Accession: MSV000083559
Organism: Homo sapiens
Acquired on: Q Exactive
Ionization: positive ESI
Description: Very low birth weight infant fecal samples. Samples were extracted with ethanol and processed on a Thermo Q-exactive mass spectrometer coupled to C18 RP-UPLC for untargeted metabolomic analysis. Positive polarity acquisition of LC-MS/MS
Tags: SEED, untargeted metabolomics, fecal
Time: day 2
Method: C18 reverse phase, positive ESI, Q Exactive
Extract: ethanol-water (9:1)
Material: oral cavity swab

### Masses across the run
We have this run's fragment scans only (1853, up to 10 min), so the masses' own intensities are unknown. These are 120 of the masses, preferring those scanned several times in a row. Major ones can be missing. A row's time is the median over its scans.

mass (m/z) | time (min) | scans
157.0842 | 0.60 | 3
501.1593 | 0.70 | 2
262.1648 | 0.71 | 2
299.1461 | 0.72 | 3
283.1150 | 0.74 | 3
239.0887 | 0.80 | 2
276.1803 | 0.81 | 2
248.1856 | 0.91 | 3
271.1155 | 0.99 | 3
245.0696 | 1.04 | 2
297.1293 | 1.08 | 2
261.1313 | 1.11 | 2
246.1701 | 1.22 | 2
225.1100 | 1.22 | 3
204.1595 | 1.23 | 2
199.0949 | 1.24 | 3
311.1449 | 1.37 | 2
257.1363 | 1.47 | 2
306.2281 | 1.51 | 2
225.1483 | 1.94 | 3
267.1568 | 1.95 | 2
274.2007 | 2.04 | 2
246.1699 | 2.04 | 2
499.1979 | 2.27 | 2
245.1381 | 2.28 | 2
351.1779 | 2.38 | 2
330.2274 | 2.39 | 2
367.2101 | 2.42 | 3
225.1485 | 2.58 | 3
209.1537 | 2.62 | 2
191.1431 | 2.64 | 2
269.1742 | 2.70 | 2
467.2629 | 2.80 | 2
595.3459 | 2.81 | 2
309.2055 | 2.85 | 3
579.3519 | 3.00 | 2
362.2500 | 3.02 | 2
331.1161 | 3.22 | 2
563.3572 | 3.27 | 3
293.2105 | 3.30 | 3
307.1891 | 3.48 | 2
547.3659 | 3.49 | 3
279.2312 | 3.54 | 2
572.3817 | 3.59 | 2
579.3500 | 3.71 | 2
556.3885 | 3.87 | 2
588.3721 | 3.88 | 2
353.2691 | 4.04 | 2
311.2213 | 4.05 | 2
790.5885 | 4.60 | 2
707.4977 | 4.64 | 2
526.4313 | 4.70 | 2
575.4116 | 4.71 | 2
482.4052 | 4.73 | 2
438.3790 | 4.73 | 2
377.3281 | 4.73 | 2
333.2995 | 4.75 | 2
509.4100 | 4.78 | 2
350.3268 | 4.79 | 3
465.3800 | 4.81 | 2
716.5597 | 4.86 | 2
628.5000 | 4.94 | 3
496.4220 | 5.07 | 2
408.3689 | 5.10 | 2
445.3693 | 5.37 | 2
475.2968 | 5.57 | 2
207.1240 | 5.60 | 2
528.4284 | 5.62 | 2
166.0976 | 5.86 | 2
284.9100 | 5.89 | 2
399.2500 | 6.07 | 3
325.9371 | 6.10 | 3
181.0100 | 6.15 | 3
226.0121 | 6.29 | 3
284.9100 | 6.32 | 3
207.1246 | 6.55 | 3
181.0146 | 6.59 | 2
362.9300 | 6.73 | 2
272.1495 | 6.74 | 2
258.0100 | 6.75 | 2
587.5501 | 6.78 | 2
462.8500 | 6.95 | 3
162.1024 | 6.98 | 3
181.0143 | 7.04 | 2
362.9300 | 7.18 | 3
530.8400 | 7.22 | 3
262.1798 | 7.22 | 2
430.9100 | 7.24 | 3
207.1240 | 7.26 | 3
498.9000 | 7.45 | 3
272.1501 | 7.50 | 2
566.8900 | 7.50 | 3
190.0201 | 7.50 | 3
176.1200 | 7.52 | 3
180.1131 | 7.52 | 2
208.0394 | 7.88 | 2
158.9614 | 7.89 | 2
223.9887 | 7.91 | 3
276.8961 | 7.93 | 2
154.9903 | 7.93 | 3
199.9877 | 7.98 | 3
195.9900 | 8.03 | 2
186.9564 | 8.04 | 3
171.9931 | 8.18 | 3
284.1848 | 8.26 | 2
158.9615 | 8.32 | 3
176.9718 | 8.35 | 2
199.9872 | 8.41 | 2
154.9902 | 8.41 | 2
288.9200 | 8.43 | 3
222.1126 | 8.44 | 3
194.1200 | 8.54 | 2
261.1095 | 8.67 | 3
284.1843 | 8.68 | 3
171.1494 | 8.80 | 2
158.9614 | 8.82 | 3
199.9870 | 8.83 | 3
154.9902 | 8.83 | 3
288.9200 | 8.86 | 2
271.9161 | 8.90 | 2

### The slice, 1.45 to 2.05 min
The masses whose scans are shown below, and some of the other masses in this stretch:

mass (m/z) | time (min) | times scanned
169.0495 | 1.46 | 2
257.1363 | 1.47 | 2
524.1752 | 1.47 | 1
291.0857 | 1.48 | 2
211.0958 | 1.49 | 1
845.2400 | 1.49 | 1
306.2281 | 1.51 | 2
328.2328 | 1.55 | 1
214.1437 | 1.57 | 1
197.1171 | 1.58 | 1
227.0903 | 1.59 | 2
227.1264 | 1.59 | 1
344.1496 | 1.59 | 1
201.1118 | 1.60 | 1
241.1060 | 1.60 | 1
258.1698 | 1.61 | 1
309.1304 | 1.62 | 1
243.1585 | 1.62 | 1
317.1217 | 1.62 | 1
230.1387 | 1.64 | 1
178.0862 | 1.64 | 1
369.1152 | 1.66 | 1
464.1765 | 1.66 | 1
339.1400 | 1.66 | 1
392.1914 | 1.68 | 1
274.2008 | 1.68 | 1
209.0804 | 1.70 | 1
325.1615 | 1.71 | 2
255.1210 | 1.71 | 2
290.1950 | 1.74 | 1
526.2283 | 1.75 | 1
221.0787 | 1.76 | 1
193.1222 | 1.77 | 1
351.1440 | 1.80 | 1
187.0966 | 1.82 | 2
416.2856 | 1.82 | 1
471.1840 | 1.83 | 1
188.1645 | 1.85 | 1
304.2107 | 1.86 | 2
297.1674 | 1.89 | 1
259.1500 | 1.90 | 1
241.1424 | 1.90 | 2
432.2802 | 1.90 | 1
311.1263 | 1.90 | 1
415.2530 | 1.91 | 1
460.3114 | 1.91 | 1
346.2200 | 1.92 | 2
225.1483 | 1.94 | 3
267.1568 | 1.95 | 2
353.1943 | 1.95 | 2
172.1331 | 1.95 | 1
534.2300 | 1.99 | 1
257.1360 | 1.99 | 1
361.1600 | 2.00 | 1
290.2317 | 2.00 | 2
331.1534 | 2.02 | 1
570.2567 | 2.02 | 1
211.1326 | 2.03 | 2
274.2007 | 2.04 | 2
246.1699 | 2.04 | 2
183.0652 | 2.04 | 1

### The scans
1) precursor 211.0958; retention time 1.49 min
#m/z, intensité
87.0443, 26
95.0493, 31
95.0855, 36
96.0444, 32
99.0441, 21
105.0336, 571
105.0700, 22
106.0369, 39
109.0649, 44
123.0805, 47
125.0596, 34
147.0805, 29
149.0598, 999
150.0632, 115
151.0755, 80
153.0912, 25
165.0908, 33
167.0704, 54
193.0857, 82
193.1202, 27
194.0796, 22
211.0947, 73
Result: [M+H]+ of C11H14O4; a weak lead is 2-(2-Hydroxyethoxy)ethyl benzoate, O=C(OCCOCCO)c1ccccc1 or something close to it. (p = 0.52). Class: Benzene and substituted derivatives.
Possible structures for C11H14O4 [M+H]+ (probability): 0.42 2-(2-Hydroxyethoxy)ethyl benzoate, O=C(OCCOCCO)c1ccccc1; 0.58 other
Peak formulas, by exact mass: 105.0336: C7H5O+; 109.0649: C7H9O+; 123.0805: C8H11O+; 149.0598: C9H9O2+; 151.0755: C9H11O2+; 167.0704: C9H11O3+; 193.0857: C11H13O3+; 211.0947: precursor

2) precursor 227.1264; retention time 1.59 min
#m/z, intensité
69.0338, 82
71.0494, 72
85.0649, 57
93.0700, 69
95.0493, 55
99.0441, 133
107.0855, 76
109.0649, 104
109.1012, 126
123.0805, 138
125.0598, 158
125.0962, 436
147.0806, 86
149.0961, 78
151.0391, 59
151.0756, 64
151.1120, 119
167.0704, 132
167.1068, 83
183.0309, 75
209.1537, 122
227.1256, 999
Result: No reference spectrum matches. Candidate ion formulas, none certain: C12H19O4+, score 0.80. If C12H19O4+: assigned product ions: 167.1068 C10H15O2+, 167.0704 C9H11O3+, 151.1120 C10H15O+, 151.0756 C9H11O2+, 149.0961 C10H13O+, 147.0806 C10H11O+, 125.0962 C8H13O+, 125.0598 C7H9O2+, 123.0805 C8H11O+, 109.1012 C8H13+, 109.0649 C7H9O+, 107.0855 C8H11+, 99.0441 C5H7O2+, 95.0493 C6H7O+, 93.0700 C7H9+, 85.0649 C5H9O+, 71.0494 C4H7O+, 69.0338 C4H5O+.

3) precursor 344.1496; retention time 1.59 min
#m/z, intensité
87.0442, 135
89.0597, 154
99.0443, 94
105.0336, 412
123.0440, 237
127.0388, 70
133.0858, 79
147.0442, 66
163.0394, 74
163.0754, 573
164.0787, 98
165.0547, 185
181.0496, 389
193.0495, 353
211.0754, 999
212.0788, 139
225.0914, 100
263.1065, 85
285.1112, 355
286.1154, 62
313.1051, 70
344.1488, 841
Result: Ion C19H22NO5+, likely [M+NH4]+ of C19H18O5; structure open. (p = 0.81).
Peak formulas, by exact mass: 87.0442: C4H7O2+; 99.0443: C5H7O2+; 105.0336: C7H5O+; 123.0440: C7H7O2+; 127.0388: C6H7O3+; 147.0442: C9H7O2+; 163.0394: C9H7O3+; 163.0754: C10H11O2+; 165.0547: C9H9O3+; 181.0496: C9H9O4+; 193.0495: C10H9O4+; 211.0754: C14H11O2+; 225.0914: C15H13O2+; 263.1065: C18H15O2+; 285.1112: C17H17O4+; 313.1051: C18H17O5+; 344.1488: precursor

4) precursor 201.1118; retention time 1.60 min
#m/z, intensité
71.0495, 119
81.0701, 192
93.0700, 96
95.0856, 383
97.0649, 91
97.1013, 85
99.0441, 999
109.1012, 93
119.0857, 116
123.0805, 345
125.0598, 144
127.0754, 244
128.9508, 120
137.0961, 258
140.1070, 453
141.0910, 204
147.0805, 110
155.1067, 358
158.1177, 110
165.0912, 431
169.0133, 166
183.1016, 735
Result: Ion C10H17O4+, likely [M+H]+ of C10H16O4; structure open. (p = 0.87).
Possible structures for C10H16O4 [M+H]+ (probability): 0.33 6,9-dioxo-decanoic acid, CC(=O)CCC(=O)CCCCC(=O)O; 0.67 other
Peak formulas, by exact mass: 71.0495: C4H7O+; 81.0701: C6H9+; 93.0700: C7H9+; 95.0856: C7H11+; 97.0649: C6H9O+; 97.1013: C7H13+; 99.0441: C5H7O2+; 109.1012: C8H13+; 119.0857: C9H11+; 123.0805: C8H11O+; 125.0598: C7H9O2+; 127.0754: C7H11O2+; 137.0961: C9H13O+; 141.0910: C8H13O2+; 147.0805: C10H11O+; 155.1067: C9H15O2+; 165.0912: C10H13O2+; 183.1016: C10H15O3+

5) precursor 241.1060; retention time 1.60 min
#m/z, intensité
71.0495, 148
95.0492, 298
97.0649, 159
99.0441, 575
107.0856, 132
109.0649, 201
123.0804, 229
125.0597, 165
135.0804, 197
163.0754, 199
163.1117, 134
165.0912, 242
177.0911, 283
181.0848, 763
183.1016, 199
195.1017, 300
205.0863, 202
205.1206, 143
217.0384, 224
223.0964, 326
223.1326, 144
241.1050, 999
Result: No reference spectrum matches. No formula scored well. Mass differences fit H2O to 223.0964, CH2O2 to 195.1017, C2H4O2 to 181.0848, C6H10O4 to 95.0492. By mass alone: 107.0856 C8H11+, 71.0495 C4H7O+.

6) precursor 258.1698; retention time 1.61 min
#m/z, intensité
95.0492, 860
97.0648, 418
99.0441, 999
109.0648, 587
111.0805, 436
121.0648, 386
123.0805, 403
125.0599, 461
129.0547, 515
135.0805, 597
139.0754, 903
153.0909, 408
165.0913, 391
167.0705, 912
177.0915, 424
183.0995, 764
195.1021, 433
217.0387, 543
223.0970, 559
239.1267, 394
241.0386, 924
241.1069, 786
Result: Best ion formula, uncertain: C13H24NO4+. (p = 0.60).
Peak formulas, by exact mass: 95.0492: C6H7O+; 97.0648: C6H9O+; 99.0441: C5H7O2+; 109.0648: C7H9O+; 111.0805: C7H11O+; 121.0648: C8H9O+; 123.0805: C8H11O+; 125.0599: C7H9O2+; 129.0547: C6H9O3+; 135.0805: C9H11O+; 139.0754: C8H11O2+; 153.0909: C9H13O2+; 165.0913: C10H13O2+; 177.0915: C11H13O2+; 195.1021: C11H15O3+

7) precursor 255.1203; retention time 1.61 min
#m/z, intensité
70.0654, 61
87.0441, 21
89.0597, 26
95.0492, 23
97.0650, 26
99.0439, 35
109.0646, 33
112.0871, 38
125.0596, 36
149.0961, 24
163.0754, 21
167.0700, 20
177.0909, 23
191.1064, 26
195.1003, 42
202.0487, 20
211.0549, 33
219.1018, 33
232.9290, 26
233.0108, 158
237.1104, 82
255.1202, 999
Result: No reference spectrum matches. No formula scored well. Mass differences fit H2O to 237.1104, C2H4O2 to 195.1003. By mass alone: 89.0597 C4H9O2+, 87.0441 C4H7O2+, 70.0654 C4H8N+.

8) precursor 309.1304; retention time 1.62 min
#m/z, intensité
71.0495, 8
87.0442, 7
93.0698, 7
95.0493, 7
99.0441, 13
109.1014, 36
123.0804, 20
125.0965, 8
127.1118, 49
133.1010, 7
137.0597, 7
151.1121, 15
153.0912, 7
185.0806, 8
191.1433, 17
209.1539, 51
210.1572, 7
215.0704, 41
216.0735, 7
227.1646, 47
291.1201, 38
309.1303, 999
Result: Best ion formula, uncertain: C14H22NaO6+. (p = 0.58).
Peak formulas, by exact mass: 71.0495: C4H7O+; 87.0442: C4H7O2+; 93.0698: C7H9+; 95.0493: C6H7O+; 99.0441: C5H7O2+; 109.1014: C8H13+; 123.0804: C8H11O+; 125.0965: C8H13O+; 127.1118: C8H15O+; 133.1010: C10H13+; 137.0597: C8H9O2+; 151.1121: C10H15O+; 153.0912: C9H13O2+; 185.0806: C9H13O4+; 191.1433: C13H19O+; 291.1201: C14H20NaO5+; 309.1303: precursor

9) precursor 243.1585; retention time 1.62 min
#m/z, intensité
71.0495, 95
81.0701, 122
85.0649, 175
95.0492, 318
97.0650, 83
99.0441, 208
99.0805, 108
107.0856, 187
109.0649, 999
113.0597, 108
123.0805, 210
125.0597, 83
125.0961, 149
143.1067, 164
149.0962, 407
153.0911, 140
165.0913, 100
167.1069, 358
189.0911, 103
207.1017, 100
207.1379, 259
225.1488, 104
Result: Ion C13H23O4+, likely [M+H]+ of C13H22O4; structure open. (p = 0.84).
Peak formulas, by exact mass: 71.0495: C4H7O+; 81.0701: C6H9+; 85.0649: C5H9O+; 95.0492: C6H7O+; 97.0650: C6H9O+; 99.0441: C5H7O2+; 99.0805: C6H11O+; 107.0856: C8H11+; 109.0649: C7H9O+; 113.0597: C6H9O2+; 123.0805: C8H11O+; 125.0597: C7H9O2+; 125.0961: C8H13O+; 143.1067: C8H15O2+; 149.0962: C10H13O+; 153.0911: C9H13O2+; 165.0913: C10H13O2+; 167.1069: C10H15O2+; 207.1379: C13H19O2+; 225.1488: C13H21O3+

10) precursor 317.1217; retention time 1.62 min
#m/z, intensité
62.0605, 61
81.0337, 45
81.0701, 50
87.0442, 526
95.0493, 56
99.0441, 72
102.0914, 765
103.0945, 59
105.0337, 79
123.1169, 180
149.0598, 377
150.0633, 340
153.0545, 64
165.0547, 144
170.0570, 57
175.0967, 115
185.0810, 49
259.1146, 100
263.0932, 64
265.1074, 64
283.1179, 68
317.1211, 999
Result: Ion C14H21O8+, likely [M+H]+ of C14H20O8; structure open. This scan alone may not settle the call. (p = 0.78).
Peak formulas, by exact mass: 81.0337: C5H5O+; 81.0701: C6H9+; 87.0442: C4H7O2+; 95.0493: C6H7O+; 99.0441: C5H7O2+; 105.0337: C7H5O+; 123.1169: C9H15+; 149.0598: C9H9O2+; 153.0545: C8H9O3+; 165.0547: C9H9O3+; 175.0967: C8H15O4+; 185.0810: C9H13O4+; 263.0932: C14H15O5+; 317.1211: precursor

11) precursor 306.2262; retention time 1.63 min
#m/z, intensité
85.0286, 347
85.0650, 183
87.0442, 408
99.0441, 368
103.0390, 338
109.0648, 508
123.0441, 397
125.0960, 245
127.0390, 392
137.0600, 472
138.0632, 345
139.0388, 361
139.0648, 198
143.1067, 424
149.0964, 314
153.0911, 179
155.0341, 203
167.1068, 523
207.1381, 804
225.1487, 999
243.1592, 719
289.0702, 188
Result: Ion C15H32NO5+, likely [M+NH4]+ of C15H28O5; structure open. (p = 0.75).
Peak formulas, by exact mass: 85.0286: C4H5O2+; 85.0650: C5H9O+; 87.0442: C4H7O2+; 99.0441: C5H7O2+; 103.0390: C4H7O3+; 109.0648: C7H9O+; 123.0441: C7H7O2+; 125.0960: C8H13O+; 127.0390: C6H7O3+; 137.0600: C8H9O2+; 139.0388: C7H7O3+; 143.1067: C8H15O2+; 149.0964: C10H13O+; 153.0911: C9H13O2+; 167.1068: C10H15O2+; 207.1381: C13H19O2+; 225.1487: C13H21O3+; 243.1592: C13H23O4+

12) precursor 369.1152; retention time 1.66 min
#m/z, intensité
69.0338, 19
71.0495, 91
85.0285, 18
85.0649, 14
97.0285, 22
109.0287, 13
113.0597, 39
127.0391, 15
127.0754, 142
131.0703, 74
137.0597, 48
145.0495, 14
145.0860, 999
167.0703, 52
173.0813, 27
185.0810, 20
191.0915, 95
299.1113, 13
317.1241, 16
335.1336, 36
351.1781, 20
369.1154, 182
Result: Ion C15H22NaO9+, likely [M+Na]+ of C15H22O9; structure open. This scan alone may not settle the call. (p = 0.71).
Peak formulas, by exact mass: 71.0495: C4H7O+; 127.0754: C7H11O2+; 131.0703: C6H11O3+; 137.0597: C8H9O2+; 145.0860: C7H13O3+; 167.0703: C9H11O3+; 191.0915: C8H15O5+; 369.1154: precursor

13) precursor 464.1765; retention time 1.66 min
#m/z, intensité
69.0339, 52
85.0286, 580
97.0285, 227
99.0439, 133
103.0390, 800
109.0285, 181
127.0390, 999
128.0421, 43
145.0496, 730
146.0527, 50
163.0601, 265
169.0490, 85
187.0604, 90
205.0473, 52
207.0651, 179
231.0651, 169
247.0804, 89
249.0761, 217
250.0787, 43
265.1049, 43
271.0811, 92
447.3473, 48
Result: [M+NH4]+ of C19H26O12; a weak lead is COc1cc(OC2OC(COC(=O)CC(C)(O)CC(=O)O)C(O)C(O)C2O)ccc1O or something close to it. (p = 0.51).
Possible structures for C19H26O12 [M+NH4]+ (probability): 0.28 COc1cc(OC2OC(COC(=O)CC(C)(O)CC(=O)O)C(O)C(O)C2O)ccc1O; 0.72 other
Peak formulas, by exact mass: 69.0339: C4H5O+; 85.0286: C4H5O2+; 97.0285: C5H5O2+; 99.0439: C5H7O2+; 103.0390: C4H7O3+; 109.0285: C6H5O2+; 127.0390: C6H7O3+; 145.0496: C6H9O4+; 163.0601: C6H11O5+; 169.0490: C8H9O4+; 187.0604: C8H11O5+; 207.0651: C11H11O4+; 231.0651: C13H11O4+; 247.0804: C10H15O7+; 249.0761: C13H13O5+; 271.0811: C12H15O7+

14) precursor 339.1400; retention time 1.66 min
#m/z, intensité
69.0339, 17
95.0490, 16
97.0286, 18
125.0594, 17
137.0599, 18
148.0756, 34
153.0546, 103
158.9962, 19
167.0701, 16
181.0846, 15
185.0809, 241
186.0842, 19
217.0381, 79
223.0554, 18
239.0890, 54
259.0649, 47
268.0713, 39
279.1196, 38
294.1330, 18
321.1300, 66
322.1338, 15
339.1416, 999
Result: Ion C15H24NaO7+, likely [M+Na]+ of C15H24O7; structure open. (p = 0.79).
Peak formulas, by exact mass: 69.0339: C4H5O+; 95.0490: C6H7O+; 97.0286: C5H5O2+; 125.0594: C7H9O2+; 137.0599: C8H9O2+; 153.0546: C8H9O3+; 167.0701: C9H11O3+; 181.0846: C8H14NaO3+; 185.0809: C9H13O4+; 239.0890: C10H16NaO5+; 279.1196: C13H20NaO5+; 321.1300: C15H22NaO6+; 339.1416: precursor

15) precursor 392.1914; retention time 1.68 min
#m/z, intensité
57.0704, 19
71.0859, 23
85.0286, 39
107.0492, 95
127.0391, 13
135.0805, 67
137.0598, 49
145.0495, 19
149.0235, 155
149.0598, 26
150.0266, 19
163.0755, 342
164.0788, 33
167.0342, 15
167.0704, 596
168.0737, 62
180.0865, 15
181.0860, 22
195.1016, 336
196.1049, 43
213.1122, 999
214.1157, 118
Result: [M+NH4]+ of C17H26O9; a weak lead is Dihydrosyringin, COc1cc(CCCO)cc(OC)c1OC1OC(CO)C(O)C(O)C1O or something close to it. (p = 0.62). Class: Organooxygen compounds.
Peak formulas, by exact mass: 107.0492: C7H7O+; 135.0805: C9H11O+; 137.0598: C8H9O2+; 149.0235: C8H5O3+; 163.0755: C10H11O2+; 167.0704: C9H11O3+; 195.1016: C11H15O3+; 213.1122: C11H17O4+

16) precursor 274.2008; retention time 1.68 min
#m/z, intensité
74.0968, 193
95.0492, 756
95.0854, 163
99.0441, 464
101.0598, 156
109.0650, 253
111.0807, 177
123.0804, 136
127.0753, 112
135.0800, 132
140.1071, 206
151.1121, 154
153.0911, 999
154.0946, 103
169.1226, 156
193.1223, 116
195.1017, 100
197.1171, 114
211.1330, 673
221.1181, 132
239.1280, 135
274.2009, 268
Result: Best ion formula, uncertain: C14H28NO4+. (p = 0.69).
Peak formulas, by exact mass: 95.0492: C6H7O+; 95.0854: C7H11+; 99.0441: C5H7O2+; 101.0598: C5H9O2+; 109.0650: C7H9O+; 111.0807: C7H11O+; 123.0804: C8H11O+; 127.0753: C7H11O2+; 135.0800: C9H11O+; 169.1226: C10H17O2+; 193.1223: C12H17O2+; 197.1171: C11H17O3+; 211.1330: C12H19O3+; 274.2009: precursor

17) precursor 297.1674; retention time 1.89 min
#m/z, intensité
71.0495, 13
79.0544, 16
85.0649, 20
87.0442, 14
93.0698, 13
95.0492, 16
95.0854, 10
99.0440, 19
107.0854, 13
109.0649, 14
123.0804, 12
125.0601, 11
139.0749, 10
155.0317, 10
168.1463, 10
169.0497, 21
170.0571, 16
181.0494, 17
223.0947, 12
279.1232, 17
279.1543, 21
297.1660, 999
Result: Best ion formula, uncertain: C14H26NaO5+. (p = 0.59).
Peak formulas, by exact mass: 71.0495: C4H7O+; 79.0544: C6H7+; 85.0649: C5H9O+; 87.0442: C4H7O2+; 93.0698: C7H9+; 95.0492: C6H7O+; 95.0854: C7H11+; 99.0440: C5H7O2+; 107.0854: C8H11+; 109.0649: C7H9O+; 123.0804: C8H11O+; 125.0601: C7H9O2+; 139.0749: C8H11O2+; 155.0317: C5H8NaO4+; 223.0947: C10H16NaO4+; 297.1660: precursor

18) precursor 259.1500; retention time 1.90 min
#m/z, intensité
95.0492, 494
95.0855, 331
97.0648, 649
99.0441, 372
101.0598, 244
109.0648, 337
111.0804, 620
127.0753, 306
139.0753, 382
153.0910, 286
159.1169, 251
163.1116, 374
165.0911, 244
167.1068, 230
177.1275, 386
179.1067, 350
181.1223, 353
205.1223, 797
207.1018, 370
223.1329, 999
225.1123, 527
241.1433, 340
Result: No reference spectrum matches. No formula scored well. By mass alone: 159.1169 C12H15+, 95.0855 C7H11+.

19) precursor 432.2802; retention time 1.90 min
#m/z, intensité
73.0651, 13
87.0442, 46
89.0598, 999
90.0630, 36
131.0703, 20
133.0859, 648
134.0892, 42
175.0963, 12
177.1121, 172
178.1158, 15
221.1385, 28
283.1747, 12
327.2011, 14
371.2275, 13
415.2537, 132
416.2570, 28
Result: Likely Nonaethylene glycol, OCCOCCOCCOCCOCCOCCOCCOCCOCCO (C18H38O10, [M+NH4]+). (p = 0.88). Class: Organooxygen compounds.
Possible structures for C18H38O10 [M+NH4]+ (probability): 0.88 Nonaethylene glycol, OCCOCCOCCOCCOCCOCCOCCOCCOCCO; 0.12 other
Peak formulas, by exact mass: 87.0442: C4H7O2+; 89.0598: C4H9O2+; 133.0859: C6H13O3+; 177.1121: C8H17O4+; 415.2537: C18H39O10+

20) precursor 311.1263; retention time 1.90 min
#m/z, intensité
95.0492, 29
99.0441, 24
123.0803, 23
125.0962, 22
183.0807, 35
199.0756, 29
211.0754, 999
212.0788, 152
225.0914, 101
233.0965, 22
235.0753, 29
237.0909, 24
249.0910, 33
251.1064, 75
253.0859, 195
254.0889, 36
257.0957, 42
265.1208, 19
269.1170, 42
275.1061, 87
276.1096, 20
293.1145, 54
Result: Best ion formula, uncertain: C19H19O4+. This scan alone may not settle the call. (p = 0.84).
Peak formulas, by exact mass: 211.0754: C14H11O2+; 225.0914: C15H13O2+; 251.1064: C17H15O2+; 253.0859: C16H13O3+; 257.0957: C19H13O+; 269.1170: C17H17O3+; 275.1061: C19H15O2+

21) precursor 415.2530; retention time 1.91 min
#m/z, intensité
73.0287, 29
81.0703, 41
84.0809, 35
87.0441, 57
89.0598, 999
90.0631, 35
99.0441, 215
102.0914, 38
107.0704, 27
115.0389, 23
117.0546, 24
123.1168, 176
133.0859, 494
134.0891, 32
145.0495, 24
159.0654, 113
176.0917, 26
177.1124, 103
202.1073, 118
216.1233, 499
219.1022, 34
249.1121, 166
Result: Comes out with scan 19, and together they fit one molecule, C18H38O10, as [M+NH4]+ there and [M+H]+ here. Likely Nonaethylene glycol, OCCOCCOCCOCCOCCOCCOCCOCCOCCO (C18H38O10, [M+H]+). (p = 0.86). Class: Organooxygen compounds.
Possible structures for C18H38O10 [M+H]+ (probability): 0.86 Nonaethylene glycol, OCCOCCOCCOCCOCCOCCOCCOCCOCCO; 0.14 other
Peak formulas, by exact mass: 81.0703: C6H9+; 87.0441: C4H7O2+; 89.0598: C4H9O2+; 99.0441: C5H7O2+; 123.1168: C9H15+; 133.0859: C6H13O3+; 159.0654: C7H11O4+; 177.1124: C8H17O4+

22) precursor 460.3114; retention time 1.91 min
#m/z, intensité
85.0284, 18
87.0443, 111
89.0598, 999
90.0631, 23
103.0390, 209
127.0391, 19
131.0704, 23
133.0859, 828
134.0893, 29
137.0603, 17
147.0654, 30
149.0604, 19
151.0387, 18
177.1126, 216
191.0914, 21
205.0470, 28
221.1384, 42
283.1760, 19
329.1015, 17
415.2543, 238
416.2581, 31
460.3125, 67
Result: [M+NH4]+ of C20H42O10; best candidate, uncertain: PEG-10EO, CCOCCOCCOCCOCCOCCOCCOCCOCCOCCO. (p = 0.54). Class: Organooxygen compounds.
Possible structures for C20H42O10 [M+NH4]+ (probability): 0.54 PEG-10EO, CCOCCOCCOCCOCCOCCOCCOCCOCCOCCO; 0.46 other
Peak formulas, by exact mass: 87.0443: C4H7O2+; 89.0598: C4H9O2+; 103.0390: C4H7O3+; 133.0859: C6H13O3+; 177.1126: C8H17O4+; 221.1384: C10H21O5+; 415.2543: C18H39O10+; 460.3125: precursor

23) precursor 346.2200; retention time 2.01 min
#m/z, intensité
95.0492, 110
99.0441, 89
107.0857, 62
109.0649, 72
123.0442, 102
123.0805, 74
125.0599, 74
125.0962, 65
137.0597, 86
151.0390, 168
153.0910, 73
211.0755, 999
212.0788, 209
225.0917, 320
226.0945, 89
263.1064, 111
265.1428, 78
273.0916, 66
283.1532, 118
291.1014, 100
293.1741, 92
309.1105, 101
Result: Best ion formula, uncertain: C17H32NO6+. This scan alone may not settle the call. Some main peaks are unassigned, so the spectrum may be mixed.

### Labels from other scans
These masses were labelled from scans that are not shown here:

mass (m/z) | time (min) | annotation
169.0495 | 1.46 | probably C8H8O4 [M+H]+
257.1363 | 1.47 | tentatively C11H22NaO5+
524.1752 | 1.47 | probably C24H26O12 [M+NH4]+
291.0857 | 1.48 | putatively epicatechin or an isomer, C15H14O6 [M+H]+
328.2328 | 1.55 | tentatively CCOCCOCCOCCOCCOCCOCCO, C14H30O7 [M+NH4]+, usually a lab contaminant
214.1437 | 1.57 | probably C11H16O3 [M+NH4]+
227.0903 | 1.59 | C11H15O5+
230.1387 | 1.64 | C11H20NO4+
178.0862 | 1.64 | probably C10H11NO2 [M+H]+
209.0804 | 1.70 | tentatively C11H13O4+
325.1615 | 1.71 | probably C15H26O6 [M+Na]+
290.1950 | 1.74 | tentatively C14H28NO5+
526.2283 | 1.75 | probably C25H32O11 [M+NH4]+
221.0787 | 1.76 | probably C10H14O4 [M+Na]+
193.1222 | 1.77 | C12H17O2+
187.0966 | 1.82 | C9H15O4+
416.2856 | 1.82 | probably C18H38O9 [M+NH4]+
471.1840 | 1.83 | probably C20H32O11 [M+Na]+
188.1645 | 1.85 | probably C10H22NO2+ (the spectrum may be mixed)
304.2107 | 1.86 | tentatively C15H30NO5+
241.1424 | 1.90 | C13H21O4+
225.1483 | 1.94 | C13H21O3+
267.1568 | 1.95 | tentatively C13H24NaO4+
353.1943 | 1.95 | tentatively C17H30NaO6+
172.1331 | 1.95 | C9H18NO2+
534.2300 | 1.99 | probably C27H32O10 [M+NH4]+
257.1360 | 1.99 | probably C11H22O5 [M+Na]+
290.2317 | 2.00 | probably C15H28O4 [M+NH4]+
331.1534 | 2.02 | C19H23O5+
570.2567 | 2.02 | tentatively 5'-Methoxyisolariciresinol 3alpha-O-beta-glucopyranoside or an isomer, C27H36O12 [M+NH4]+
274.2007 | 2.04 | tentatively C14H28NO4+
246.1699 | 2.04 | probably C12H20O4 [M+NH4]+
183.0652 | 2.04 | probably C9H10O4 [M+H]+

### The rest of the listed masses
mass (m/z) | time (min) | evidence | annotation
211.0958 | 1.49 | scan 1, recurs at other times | tentatively 2-(2-Hydroxyethoxy)ethyl benzoate or an isomer, C11H14O4 [M+H]+, usually a lab contaminant (perhaps background, or a peak's tail)
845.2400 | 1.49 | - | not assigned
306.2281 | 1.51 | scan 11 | probably C15H28O5 [M+NH4]+
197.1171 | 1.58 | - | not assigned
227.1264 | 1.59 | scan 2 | not assigned
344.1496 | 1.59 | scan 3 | probably C19H18O5 [M+NH4]+
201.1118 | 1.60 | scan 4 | probably C10H16O4 [M+H]+
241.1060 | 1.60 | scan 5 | not assigned
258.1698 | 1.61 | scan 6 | tentatively C13H24NO4+
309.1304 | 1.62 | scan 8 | tentatively C14H22NaO6+
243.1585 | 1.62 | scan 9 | probably C13H22O4 [M+H]+
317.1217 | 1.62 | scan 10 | probably C14H20O8 [M+H]+
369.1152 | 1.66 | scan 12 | probably C15H22O9 [M+Na]+
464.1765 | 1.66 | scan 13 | tentatively COc1cc(OC2OC(COC(=O)CC(C)(O)CC(=O)O)C(O)C(O)C2O)ccc1O or an isomer, C19H26O12 [M+NH4]+
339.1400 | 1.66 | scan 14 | probably C15H24O7 [M+Na]+
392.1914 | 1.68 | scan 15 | tentatively Dihydrosyringin or an isomer, C17H26O9 [M+NH4]+
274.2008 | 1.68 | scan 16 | tentatively C14H28NO4+
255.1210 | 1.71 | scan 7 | not assigned
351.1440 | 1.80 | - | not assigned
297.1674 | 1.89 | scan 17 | tentatively C14H26NaO5+
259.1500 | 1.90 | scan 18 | not assigned
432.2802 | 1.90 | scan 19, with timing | probably [M+NH4]+ of the molecule that gives 415.2530 (likely Nonaethylene glycol), usually a lab contaminant
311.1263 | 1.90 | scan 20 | tentatively C19H19O4+
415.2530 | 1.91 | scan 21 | likely Nonaethylene glycol, C18H38O10 [M+H]+, usually a lab contaminant
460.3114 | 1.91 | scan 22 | tentatively PEG-10EO, C20H42O10 [M+NH4]+, usually a lab contaminant
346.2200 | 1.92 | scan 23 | tentatively C17H32NO6+ (the spectrum may be mixed)
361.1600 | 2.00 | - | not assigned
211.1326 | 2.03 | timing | probably [M+H-H2O]+ of the molecule that gives 246.1699 (C12H20O4)

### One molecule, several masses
- At 1.91 min, 2 masses probably come from one molecule, likely Nonaethylene glycol (C18H38O10), usually a lab contaminant: 415.2530 [M+H]+ and 432.2802 [M+NH4]+.
- At 2.04 min, 2 masses probably come from one molecule, C12H20O4: 246.1699 [M+NH4]+ and 211.1326 [M+H-H2O]+.